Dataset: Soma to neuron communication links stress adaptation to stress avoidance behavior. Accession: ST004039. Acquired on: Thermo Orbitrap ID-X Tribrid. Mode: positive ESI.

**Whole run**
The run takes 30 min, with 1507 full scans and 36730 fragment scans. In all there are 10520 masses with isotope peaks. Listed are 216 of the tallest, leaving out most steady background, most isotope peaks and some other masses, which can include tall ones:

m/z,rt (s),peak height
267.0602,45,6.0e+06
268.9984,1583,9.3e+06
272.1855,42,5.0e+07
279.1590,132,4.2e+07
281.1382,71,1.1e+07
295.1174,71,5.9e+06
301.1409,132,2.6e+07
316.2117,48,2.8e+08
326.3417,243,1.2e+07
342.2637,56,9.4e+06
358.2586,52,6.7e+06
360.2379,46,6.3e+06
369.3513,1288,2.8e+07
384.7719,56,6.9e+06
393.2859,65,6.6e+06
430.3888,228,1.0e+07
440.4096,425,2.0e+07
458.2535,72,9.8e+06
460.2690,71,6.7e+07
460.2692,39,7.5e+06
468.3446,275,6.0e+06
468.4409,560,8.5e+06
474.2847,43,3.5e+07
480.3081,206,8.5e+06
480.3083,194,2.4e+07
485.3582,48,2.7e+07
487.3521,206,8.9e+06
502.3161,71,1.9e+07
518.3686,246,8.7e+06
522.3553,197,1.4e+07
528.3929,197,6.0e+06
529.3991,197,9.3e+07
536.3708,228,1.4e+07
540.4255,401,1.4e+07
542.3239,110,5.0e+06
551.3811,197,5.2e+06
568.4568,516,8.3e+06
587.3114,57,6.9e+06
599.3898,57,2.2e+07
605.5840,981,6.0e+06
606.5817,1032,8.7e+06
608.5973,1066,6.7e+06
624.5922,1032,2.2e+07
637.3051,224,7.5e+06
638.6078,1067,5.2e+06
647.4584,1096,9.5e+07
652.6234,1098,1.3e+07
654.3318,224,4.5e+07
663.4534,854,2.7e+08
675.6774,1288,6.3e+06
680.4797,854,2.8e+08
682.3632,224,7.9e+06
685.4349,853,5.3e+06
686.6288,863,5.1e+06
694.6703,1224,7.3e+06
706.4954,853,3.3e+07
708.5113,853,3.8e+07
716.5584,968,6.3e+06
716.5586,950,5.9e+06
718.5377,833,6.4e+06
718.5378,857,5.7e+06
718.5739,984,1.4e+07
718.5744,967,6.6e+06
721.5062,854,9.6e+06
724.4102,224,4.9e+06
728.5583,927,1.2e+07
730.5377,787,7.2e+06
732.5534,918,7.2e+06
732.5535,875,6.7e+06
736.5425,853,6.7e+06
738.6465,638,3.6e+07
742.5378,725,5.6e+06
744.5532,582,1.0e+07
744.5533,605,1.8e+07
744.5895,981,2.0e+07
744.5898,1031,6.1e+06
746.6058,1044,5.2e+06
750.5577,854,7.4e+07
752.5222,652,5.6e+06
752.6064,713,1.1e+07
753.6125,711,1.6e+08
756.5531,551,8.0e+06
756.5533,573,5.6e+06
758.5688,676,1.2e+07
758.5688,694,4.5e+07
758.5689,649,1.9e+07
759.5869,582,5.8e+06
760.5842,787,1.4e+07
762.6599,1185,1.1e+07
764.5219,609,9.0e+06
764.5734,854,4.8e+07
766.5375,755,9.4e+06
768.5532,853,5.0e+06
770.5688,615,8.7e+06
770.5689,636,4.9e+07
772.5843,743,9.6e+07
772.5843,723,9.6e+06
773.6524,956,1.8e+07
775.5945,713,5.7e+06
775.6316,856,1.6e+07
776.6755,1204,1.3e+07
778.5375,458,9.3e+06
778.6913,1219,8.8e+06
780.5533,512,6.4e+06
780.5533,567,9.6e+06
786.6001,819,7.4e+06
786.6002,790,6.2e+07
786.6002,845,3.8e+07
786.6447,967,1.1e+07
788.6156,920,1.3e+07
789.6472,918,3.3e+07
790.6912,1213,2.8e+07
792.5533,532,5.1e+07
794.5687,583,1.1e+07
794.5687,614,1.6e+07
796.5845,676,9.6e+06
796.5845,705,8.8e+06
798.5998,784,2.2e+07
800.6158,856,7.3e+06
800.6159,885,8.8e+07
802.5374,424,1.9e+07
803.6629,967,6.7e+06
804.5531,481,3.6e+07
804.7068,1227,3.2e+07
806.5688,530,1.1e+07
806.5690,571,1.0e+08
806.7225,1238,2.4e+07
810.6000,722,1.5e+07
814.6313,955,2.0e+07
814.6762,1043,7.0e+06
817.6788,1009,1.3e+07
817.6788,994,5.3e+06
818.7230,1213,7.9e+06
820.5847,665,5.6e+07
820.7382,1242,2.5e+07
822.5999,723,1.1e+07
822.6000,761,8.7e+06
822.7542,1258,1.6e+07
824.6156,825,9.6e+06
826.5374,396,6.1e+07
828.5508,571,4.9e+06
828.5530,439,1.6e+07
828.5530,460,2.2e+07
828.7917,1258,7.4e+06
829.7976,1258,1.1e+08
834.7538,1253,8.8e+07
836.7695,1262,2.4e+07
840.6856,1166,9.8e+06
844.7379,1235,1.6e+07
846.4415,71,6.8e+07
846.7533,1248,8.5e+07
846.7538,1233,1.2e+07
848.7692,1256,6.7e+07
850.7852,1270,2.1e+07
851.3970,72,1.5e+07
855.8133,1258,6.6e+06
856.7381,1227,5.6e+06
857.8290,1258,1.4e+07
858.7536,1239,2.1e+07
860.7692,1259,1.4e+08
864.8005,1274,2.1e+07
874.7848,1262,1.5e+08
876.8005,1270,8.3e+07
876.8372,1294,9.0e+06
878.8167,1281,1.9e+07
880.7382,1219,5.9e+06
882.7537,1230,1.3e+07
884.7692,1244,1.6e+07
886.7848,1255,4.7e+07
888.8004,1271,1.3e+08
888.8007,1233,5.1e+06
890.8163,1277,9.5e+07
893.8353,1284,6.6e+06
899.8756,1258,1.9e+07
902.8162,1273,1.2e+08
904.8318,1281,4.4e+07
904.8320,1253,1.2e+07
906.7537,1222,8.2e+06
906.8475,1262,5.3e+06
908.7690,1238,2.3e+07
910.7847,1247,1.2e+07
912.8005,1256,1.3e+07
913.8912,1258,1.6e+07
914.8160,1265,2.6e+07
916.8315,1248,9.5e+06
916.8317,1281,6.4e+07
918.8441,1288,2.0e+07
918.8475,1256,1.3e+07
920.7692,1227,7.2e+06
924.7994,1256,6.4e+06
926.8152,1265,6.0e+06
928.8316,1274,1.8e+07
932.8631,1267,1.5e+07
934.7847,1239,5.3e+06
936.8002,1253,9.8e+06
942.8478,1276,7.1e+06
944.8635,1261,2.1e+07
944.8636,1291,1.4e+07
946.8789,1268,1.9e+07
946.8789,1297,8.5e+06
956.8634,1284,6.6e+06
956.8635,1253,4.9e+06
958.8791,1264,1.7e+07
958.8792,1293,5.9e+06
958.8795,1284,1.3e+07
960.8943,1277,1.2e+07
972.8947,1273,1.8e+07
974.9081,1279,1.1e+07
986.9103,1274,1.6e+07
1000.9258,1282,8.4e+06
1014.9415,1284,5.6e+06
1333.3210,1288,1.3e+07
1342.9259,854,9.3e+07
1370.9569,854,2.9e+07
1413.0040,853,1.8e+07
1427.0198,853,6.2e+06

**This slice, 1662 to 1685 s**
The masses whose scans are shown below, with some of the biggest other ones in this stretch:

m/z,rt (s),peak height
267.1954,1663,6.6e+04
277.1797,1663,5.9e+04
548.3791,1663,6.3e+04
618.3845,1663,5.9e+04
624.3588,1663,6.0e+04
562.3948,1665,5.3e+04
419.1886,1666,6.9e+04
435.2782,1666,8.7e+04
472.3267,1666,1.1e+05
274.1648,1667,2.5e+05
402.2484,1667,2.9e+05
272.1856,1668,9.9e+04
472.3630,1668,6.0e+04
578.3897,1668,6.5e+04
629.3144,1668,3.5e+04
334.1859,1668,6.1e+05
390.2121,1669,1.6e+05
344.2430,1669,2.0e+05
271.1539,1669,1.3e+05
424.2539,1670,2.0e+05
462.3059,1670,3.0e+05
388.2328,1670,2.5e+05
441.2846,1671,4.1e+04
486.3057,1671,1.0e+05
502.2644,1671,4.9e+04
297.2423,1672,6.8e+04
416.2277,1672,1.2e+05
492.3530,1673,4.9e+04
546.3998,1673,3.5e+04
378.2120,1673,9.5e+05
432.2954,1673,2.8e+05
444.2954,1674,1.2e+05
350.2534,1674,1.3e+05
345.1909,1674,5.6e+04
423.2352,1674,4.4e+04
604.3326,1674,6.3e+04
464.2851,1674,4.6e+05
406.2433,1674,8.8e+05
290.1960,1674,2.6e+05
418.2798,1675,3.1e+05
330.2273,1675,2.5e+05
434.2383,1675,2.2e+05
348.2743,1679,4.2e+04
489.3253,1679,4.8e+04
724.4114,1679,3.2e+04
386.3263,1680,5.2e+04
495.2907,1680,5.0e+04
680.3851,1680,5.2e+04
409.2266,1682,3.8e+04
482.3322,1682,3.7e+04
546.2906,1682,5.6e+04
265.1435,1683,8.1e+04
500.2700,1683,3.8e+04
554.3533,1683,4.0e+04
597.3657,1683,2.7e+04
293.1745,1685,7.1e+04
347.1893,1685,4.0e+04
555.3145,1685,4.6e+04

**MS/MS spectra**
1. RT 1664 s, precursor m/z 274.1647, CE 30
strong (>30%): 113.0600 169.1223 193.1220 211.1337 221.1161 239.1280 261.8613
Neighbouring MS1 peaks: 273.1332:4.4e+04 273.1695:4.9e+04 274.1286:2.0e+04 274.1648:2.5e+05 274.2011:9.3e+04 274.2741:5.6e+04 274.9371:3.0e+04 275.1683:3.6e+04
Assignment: Likely formula C13H20O5 ([M+NH4]+, ion C13H24NO5+). (p = 0.97).
Annotated peaks:
m/z 113.0600 C6H9O2+
m/z 169.1223 C10H17O2+
m/z 193.1220 C12H17O2+
m/z 221.1161 C13H17O3+ (2 H2O + NH3 lost)
m/z 239.1280 C13H19O4+ (H2O + NH3 lost)

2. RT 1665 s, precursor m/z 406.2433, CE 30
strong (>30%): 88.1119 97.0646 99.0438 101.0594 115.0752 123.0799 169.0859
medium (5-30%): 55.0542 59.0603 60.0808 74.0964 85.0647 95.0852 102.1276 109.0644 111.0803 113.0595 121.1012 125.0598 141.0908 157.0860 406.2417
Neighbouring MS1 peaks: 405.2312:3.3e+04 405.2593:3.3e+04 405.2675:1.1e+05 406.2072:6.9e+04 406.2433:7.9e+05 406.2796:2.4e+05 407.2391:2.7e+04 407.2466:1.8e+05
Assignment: Best ion formula, uncertain: C19H36NO8+. (p = 0.76).
Annotated peaks:
m/z 55.0542 C4H7+
m/z 85.0647 C5H9O+
m/z 95.0852 C7H11+
m/z 97.0646 C6H9O+
m/z 99.0438 C5H7O2+
m/z 101.0594 C5H9O2+
m/z 109.0644 C7H9O+
m/z 111.0803 C7H11O+
m/z 113.0595 C6H9O2+
m/z 115.0752 C6H11O2+
m/z 121.1012 C9H13+
m/z 123.0799 C8H11O+
m/z 125.0598 C7H9O2+
m/z 141.0908 C8H13O2+
m/z 157.0860 C8H13O3+
m/z 169.0859 C9H13O3+
m/z 406.2417 precursor

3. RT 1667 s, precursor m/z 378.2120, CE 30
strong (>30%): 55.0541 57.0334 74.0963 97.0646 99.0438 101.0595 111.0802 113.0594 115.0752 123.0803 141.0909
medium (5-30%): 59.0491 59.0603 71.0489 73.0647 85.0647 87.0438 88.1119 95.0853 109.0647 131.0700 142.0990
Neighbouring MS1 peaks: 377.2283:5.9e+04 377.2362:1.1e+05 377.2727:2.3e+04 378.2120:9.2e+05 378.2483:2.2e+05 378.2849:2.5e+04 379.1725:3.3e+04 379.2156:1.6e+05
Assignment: The ion is C17H32NO8+. (p = 0.91).
Annotated peaks:
m/z 55.0541 C4H7+
m/z 57.0334 C3H5O+
m/z 59.0491 C3H7O+
m/z 71.0489 C4H7O+
m/z 73.0647 C4H9O+
m/z 85.0647 C5H9O+
m/z 87.0438 C4H7O2+
m/z 95.0853 C7H11+
m/z 97.0646 C6H9O+
m/z 99.0438 C5H7O2+
m/z 101.0595 C5H9O2+
m/z 109.0647 C7H9O+
m/z 111.0802 C7H11O+
m/z 113.0594 C6H9O2+
m/z 115.0752 C6H11O2+
m/z 123.0803 C8H11O+
m/z 131.0700 C6H11O3+
m/z 141.0909 C8H13O2+

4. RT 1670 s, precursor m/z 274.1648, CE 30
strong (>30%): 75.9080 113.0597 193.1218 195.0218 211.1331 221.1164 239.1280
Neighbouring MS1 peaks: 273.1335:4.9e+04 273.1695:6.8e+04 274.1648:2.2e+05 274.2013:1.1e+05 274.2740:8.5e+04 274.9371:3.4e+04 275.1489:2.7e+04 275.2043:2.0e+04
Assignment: Likely formula C13H20O5 ([M+NH4]+, ion C13H24NO5+). (p = 0.97).
Annotated peaks:
m/z 113.0597 C6H9O2+
m/z 193.1218 C12H17O2+
m/z 211.1331 C12H19O3+ (CH5NO2 lost)
m/z 221.1164 C13H17O3+ (2 H2O + NH3 lost)
m/z 239.1280 C13H19O4+ (H2O + NH3 lost)

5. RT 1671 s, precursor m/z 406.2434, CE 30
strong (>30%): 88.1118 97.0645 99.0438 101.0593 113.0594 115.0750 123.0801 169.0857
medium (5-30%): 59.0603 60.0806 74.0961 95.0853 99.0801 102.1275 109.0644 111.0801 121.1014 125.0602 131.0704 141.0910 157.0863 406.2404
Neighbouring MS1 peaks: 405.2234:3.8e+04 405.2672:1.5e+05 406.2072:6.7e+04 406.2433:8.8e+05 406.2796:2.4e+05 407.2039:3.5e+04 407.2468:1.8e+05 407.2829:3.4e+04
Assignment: Best ion formula, uncertain: C19H36NO8+. (p = 0.76).
Annotated peaks:
m/z 95.0853 C7H11+
m/z 97.0645 C6H9O+
m/z 99.0438 C5H7O2+
m/z 99.0801 C6H11O+
m/z 101.0593 C5H9O2+
m/z 109.0644 C7H9O+
m/z 111.0801 C7H11O+
m/z 113.0594 C6H9O2+
m/z 115.0750 C6H11O2+
m/z 121.1014 C9H13+
m/z 123.0801 C8H11O+
m/z 125.0602 C7H9O2+
m/z 131.0704 C6H11O3+
m/z 141.0910 C8H13O2+
m/z 157.0863 C8H13O3+
m/z 169.0857 C9H13O3+
m/z 406.2404 precursor

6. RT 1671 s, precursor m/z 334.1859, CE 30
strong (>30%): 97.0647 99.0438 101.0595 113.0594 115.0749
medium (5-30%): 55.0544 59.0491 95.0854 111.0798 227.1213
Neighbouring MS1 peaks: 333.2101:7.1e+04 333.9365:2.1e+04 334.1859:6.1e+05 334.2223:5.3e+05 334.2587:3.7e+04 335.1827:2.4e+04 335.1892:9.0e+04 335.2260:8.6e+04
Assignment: The ion is C15H28NO7+. (p = 0.97).
Annotated peaks:
m/z 55.0544 C4H7+
m/z 59.0491 C3H7O+
m/z 95.0854 C7H11+
m/z 97.0647 C6H9O+
m/z 99.0438 C5H7O2+
m/z 101.0595 C5H9O2+
m/z 111.0798 C7H11O+
m/z 113.0594 C6H9O2+
m/z 115.0749 C6H11O2+

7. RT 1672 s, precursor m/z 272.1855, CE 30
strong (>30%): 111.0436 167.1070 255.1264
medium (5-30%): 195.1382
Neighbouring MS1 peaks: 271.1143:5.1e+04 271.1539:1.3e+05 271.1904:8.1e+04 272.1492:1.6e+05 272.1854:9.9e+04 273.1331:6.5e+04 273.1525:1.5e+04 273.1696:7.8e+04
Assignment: Likely formula C14H22O4 ([M+NH4]+, ion C14H26NO4+). (p = 0.73) The spectrum may be mixed.
Annotated peaks:
m/z 111.0436 C6H7O2+
m/z 167.1070 C10H15O2+
m/z 195.1382 C12H19O2+ (C2H7NO2 lost)

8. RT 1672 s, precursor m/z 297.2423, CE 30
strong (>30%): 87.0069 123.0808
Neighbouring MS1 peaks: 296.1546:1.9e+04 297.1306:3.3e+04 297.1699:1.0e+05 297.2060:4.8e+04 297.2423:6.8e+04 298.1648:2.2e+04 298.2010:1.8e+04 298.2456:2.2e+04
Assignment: Best ion formula, uncertain: C18H33O3+. This scan alone may not settle the call. (p = 0.89) The spectrum may be mixed.
Annotated peaks:
m/z 87.0069 C3H3O3+
m/z 123.0808 C8H11O+

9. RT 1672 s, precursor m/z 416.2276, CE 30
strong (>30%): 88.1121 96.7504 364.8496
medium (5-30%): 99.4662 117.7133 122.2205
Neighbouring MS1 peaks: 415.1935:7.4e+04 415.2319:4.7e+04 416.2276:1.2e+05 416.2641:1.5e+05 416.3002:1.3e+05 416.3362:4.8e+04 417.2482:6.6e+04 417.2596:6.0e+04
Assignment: Best ion formula, uncertain: C20H34NO8+. Another ion of the same compound would help confirm this. Some main peaks are unassigned, so the spectrum may be mixed. The spectrum may be mixed.

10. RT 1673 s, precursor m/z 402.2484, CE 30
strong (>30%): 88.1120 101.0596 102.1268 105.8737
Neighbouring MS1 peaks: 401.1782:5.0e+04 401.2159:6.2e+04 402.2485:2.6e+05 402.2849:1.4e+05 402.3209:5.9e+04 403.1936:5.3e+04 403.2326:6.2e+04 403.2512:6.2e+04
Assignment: Best ion formula, uncertain: C20H36NO7+. Another ion of the same compound would help confirm this. (p = 0.80) The spectrum may be mixed.
Annotated peaks:
m/z 88.1120 C5H14N+
m/z 101.0596 C5H9O2+
m/z 102.1268 C6H16N+

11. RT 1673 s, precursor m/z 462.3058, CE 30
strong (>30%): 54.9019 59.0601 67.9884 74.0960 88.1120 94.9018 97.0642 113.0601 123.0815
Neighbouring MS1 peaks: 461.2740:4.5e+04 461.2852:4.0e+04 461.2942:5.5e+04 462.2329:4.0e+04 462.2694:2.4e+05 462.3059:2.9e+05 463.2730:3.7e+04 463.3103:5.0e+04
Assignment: Best ion formula, uncertain: C23H44NO8+. Another ion of the same compound would help confirm this. (p = 0.64) The spectrum may be mixed.
Annotated peaks:
m/z 67.9884 C3O2+•
m/z 74.0960 C4H12N+
m/z 88.1120 C5H14N+
m/z 97.0642 C6H9O+
m/z 113.0601 C6H9O2+

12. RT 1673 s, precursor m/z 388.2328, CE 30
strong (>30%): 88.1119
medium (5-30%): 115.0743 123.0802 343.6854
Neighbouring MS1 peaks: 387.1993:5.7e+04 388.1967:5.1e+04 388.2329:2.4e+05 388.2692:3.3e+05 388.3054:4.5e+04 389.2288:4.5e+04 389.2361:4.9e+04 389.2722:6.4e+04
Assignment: Best ion formula, uncertain: C19H34NO7+. (p = 0.90) The spectrum may be mixed.
Annotated peaks:
m/z 88.1119 C5H14N+
m/z 115.0743 C6H11O2+
m/z 123.0802 C8H11O+

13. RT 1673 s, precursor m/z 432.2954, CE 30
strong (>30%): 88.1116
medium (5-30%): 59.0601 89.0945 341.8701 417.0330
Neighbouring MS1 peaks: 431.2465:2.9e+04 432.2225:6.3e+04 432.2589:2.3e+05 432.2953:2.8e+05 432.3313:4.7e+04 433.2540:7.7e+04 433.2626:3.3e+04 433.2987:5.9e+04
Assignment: Best ion formula, uncertain: C22H42NO7+. This scan alone may not settle the call. (p = 0.90) The spectrum may be mixed.
Annotated peaks:
m/z 88.1116 C5H14N+

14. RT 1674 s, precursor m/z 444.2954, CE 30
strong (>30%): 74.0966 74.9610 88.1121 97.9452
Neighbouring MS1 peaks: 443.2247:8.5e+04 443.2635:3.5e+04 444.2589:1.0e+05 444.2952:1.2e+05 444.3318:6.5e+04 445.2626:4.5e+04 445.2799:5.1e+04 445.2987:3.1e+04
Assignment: Best ion formula, uncertain: C23H42NO7+. This scan alone may not settle the call. (p = 0.83) The spectrum may be mixed.
Annotated peaks:
m/z 74.0966 C4H12N+
m/z 88.1121 C5H14N+

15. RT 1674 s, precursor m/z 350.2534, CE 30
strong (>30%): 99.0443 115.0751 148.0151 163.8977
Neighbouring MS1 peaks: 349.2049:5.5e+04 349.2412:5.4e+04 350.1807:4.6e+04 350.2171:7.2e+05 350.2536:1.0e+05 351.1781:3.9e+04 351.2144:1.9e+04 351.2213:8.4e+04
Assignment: Best ion formula, uncertain: C17H36NO6+. This scan alone may not settle the call. (p = 0.89) The spectrum may be mixed.
Annotated peaks:
m/z 99.0443 C5H7O2+
m/z 115.0751 C6H11O2+

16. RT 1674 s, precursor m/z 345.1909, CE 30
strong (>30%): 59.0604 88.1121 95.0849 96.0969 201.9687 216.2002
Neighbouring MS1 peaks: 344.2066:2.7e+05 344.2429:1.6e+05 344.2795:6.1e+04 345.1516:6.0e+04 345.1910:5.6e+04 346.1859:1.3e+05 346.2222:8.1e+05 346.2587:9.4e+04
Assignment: Best ion formula, uncertain: C17H29O7+. Another ion of the same compound would help confirm this. Some main peaks are unassigned, so the spectrum may be mixed. The spectrum may be mixed.

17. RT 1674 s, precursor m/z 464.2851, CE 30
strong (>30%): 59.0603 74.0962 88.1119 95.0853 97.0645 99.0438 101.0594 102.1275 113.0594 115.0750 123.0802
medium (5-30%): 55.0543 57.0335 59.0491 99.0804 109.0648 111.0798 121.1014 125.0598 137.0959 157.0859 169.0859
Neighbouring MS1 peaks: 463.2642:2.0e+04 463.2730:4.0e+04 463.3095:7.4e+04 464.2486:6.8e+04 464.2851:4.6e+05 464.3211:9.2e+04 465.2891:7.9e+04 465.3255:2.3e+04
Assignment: Best ion formula, uncertain: C22H42NO9+. (p = 0.75).
Annotated peaks:
m/z 55.0543 C4H7+
m/z 57.0335 C3H5O+
m/z 59.0491 C3H7O+
m/z 95.0853 C7H11+
m/z 97.0645 C6H9O+
m/z 99.0438 C5H7O2+
m/z 99.0804 C6H11O+
m/z 101.0594 C5H9O2+
m/z 109.0648 C7H9O+
m/z 111.0798 C7H11O+
m/z 113.0594 C6H9O2+
m/z 115.0750 C6H11O2+
m/z 121.1014 C9H13+
m/z 123.0802 C8H11O+
m/z 125.0598 C7H9O2+
m/z 137.0959 C9H13O+
m/z 157.0859 C8H13O3+
m/z 169.0859 C9H13O3+

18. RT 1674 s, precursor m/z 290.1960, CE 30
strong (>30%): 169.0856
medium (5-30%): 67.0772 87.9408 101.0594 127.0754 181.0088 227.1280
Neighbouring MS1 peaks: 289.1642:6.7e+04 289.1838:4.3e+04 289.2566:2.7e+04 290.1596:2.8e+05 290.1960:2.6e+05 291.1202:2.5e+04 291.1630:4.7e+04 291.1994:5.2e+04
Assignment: Likely formula C14H24O5 ([M+NH4]+, ion C14H28NO5+). Some main peaks are unassigned, so the spectrum may be mixed. The spectrum may be mixed.

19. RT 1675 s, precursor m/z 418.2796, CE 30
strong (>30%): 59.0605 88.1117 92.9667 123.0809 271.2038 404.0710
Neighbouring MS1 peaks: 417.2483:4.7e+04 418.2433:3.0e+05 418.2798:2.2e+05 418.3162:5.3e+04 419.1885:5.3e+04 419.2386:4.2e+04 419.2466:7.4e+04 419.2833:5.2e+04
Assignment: Best ion formula, uncertain: C21H40NO7+. This scan alone may not settle the call. Some main peaks are unassigned, so the spectrum may be mixed. The spectrum may be mixed.

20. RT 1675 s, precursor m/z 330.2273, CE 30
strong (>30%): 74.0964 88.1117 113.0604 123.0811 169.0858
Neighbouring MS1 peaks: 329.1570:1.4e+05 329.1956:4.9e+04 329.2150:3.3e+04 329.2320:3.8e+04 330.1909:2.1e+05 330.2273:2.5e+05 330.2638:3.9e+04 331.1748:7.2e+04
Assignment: Best ion formula, uncertain: C17H32NO5+. (p = 0.60) The spectrum may be mixed.
Annotated peaks:
m/z 74.0964 C4H12N+
m/z 88.1117 C5H14N+
m/z 113.0604 C6H9O2+
m/z 123.0811 C8H11O+
m/z 169.0858 C9H13O3+

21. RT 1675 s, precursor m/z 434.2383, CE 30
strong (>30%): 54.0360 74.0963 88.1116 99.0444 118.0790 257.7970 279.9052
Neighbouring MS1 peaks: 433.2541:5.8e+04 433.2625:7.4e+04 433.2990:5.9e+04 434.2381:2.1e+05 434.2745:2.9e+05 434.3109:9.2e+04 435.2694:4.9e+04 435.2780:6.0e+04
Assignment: Best ion formula, uncertain: C20H36NO9+. This scan alone may not settle the call. (p = 0.80) The spectrum may be mixed.
Annotated peaks:
m/z 74.0963 C4H12N+
m/z 88.1116 C5H14N+
m/z 99.0444 C5H7O2+

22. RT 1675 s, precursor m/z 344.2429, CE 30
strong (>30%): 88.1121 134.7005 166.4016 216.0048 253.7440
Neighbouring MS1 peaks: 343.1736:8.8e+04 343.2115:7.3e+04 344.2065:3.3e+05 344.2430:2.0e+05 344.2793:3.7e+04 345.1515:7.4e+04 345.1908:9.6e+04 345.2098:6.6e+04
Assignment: Best ion formula, uncertain: C18H34NO5+. Some main peaks are unassigned, so the spectrum may be mixed. The spectrum may be mixed.

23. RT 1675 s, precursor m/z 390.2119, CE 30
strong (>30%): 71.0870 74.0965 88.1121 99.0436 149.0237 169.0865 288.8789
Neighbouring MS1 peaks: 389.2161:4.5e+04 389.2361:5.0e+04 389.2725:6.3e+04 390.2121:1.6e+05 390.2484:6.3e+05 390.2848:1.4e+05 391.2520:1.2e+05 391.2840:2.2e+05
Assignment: Best ion formula, uncertain: C18H32NO8+. This scan alone may not settle the call. (p = 0.80) The spectrum may be mixed.
Annotated peaks:
m/z 99.0436 C5H7O2+
m/z 149.0237 C8H5O3+
m/z 169.0865 C9H13O3+

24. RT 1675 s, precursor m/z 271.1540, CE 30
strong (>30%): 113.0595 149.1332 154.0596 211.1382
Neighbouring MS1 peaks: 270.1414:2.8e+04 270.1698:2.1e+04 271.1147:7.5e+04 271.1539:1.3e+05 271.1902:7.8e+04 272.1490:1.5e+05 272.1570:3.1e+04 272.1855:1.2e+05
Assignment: Best ion formula, uncertain: C14H23O5+. Another ion of the same compound would help confirm this. Some main peaks are unassigned, so the spectrum may be mixed. The spectrum may be mixed.

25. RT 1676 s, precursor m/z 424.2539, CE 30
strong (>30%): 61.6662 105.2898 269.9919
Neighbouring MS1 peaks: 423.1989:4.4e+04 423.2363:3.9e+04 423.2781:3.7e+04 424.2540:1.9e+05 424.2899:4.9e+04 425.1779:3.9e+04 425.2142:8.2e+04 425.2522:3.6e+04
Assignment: Best ion formula, uncertain: C19H38NO9+. Another ion of the same compound would help confirm this. Some main peaks are unassigned, so the spectrum may be mixed.

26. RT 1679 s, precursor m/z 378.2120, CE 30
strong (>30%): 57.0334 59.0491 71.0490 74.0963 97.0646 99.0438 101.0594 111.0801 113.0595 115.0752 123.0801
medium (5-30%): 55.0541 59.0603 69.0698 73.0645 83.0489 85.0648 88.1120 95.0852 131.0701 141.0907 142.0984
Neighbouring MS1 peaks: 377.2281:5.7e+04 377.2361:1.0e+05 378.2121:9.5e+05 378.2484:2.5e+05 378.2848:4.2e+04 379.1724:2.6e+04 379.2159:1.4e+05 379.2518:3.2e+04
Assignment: The ion is C17H32NO8+. (p = 0.91).
Annotated peaks:
m/z 55.0541 C4H7+
m/z 57.0334 C3H5O+
m/z 59.0491 C3H7O+
m/z 69.0698 C5H9+
m/z 71.0490 C4H7O+
m/z 73.0645 C4H9O+
m/z 83.0489 C5H7O+
m/z 85.0648 C5H9O+
m/z 95.0852 C7H11+
m/z 97.0646 C6H9O+
m/z 99.0438 C5H7O2+
m/z 101.0594 C5H9O2+
m/z 111.0801 C7H11O+
m/z 113.0595 C6H9O2+
m/z 115.0752 C6H11O2+
m/z 123.0801 C8H11O+
m/z 131.0701 C6H11O3+
m/z 141.0907 C8H13O2+

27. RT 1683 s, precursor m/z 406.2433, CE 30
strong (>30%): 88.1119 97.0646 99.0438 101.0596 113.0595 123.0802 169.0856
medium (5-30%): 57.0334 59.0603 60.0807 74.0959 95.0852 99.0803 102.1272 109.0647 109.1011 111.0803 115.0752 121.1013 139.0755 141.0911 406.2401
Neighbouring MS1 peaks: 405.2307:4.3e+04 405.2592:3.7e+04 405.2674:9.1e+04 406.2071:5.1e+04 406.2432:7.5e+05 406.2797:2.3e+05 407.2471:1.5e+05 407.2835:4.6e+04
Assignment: Best ion formula, uncertain: C19H36NO8+. (p = 0.76).
Annotated peaks:
m/z 57.0334 C3H5O+
m/z 95.0852 C7H11+
m/z 97.0646 C6H9O+
m/z 99.0438 C5H7O2+
m/z 99.0803 C6H11O+
m/z 101.0596 C5H9O2+
m/z 109.0647 C7H9O+
m/z 109.1011 C8H13+
m/z 111.0803 C7H11O+
m/z 113.0595 C6H9O2+
m/z 115.0752 C6H11O2+
m/z 121.1013 C9H13+
m/z 123.0802 C8H11O+
m/z 139.0755 C8H11O2+
m/z 141.0911 C8H13O2+
m/z 169.0856 C9H13O3+
m/z 406.2401 precursor

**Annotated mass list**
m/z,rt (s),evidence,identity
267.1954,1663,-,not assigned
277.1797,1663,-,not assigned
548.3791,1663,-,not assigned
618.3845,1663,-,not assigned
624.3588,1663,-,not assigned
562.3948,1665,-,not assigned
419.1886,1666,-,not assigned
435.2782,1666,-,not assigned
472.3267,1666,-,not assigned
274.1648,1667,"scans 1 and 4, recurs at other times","probably C13H20O5 [M+NH4]+ (perhaps background, or a peak's tail)"
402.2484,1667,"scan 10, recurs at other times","tentatively C20H36NO7+ (the spectrum may be mixed) (perhaps background, or a peak's tail)"
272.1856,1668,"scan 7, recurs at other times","probably C14H22O4 [M+NH4]+ (the spectrum may be mixed) (perhaps background, or a peak's tail)"
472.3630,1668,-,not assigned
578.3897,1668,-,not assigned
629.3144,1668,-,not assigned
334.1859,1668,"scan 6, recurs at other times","C15H28NO7+ (perhaps background, or a peak's tail)"
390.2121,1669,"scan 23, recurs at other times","tentatively C18H32NO8+ (the spectrum may be mixed) (perhaps background, or a peak's tail)"
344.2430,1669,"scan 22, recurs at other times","tentatively C18H34NO5+ (the spectrum may be mixed) (perhaps background, or a peak's tail)"
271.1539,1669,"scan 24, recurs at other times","tentatively C14H23O5+ (the spectrum may be mixed) (perhaps background, or a peak's tail)"
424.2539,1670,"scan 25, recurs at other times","tentatively C19H38NO9+ (the spectrum may be mixed) (perhaps background, or a peak's tail)"
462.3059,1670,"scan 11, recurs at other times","tentatively C23H44NO8+ (the spectrum may be mixed) (perhaps background, or a peak's tail)"
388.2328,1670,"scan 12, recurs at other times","tentatively C19H34NO7+ (the spectrum may be mixed) (perhaps background, or a peak's tail)"
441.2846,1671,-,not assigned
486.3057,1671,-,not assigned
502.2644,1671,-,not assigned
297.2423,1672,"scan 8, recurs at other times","tentatively C18H33O3+ (the spectrum may be mixed) (perhaps background, or a peak's tail)"
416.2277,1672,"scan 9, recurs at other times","tentatively C20H34NO8+ (the spectrum may be mixed) (perhaps background, or a peak's tail)"
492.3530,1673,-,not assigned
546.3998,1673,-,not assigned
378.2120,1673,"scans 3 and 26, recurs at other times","C17H32NO8+ (perhaps background, or a peak's tail)"
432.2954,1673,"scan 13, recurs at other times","tentatively C22H42NO7+ (the spectrum may be mixed) (perhaps background, or a peak's tail)"
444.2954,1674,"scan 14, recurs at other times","tentatively C23H42NO7+ (the spectrum may be mixed) (perhaps background, or a peak's tail)"
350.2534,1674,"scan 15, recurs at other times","tentatively C17H36NO6+ (the spectrum may be mixed) (perhaps background, or a peak's tail)"
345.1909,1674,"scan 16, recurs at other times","tentatively C17H29O7+ (the spectrum may be mixed) (perhaps background, or a peak's tail)"
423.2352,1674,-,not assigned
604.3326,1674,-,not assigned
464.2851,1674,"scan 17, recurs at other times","tentatively C22H42NO9+ (perhaps background, or a peak's tail)"
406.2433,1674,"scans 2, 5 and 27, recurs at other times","tentatively C19H36NO8+ (perhaps background, or a peak's tail)"
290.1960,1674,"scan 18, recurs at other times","probably C14H24O5 [M+NH4]+ (the spectrum may be mixed) (perhaps background, or a peak's tail)"
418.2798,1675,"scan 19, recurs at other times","tentatively C21H40NO7+ (the spectrum may be mixed) (perhaps background, or a peak's tail)"
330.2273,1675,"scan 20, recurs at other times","tentatively C17H32NO5+ (the spectrum may be mixed) (perhaps background, or a peak's tail)"
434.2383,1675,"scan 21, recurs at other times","tentatively C20H36NO9+ (the spectrum may be mixed) (perhaps background, or a peak's tail)"
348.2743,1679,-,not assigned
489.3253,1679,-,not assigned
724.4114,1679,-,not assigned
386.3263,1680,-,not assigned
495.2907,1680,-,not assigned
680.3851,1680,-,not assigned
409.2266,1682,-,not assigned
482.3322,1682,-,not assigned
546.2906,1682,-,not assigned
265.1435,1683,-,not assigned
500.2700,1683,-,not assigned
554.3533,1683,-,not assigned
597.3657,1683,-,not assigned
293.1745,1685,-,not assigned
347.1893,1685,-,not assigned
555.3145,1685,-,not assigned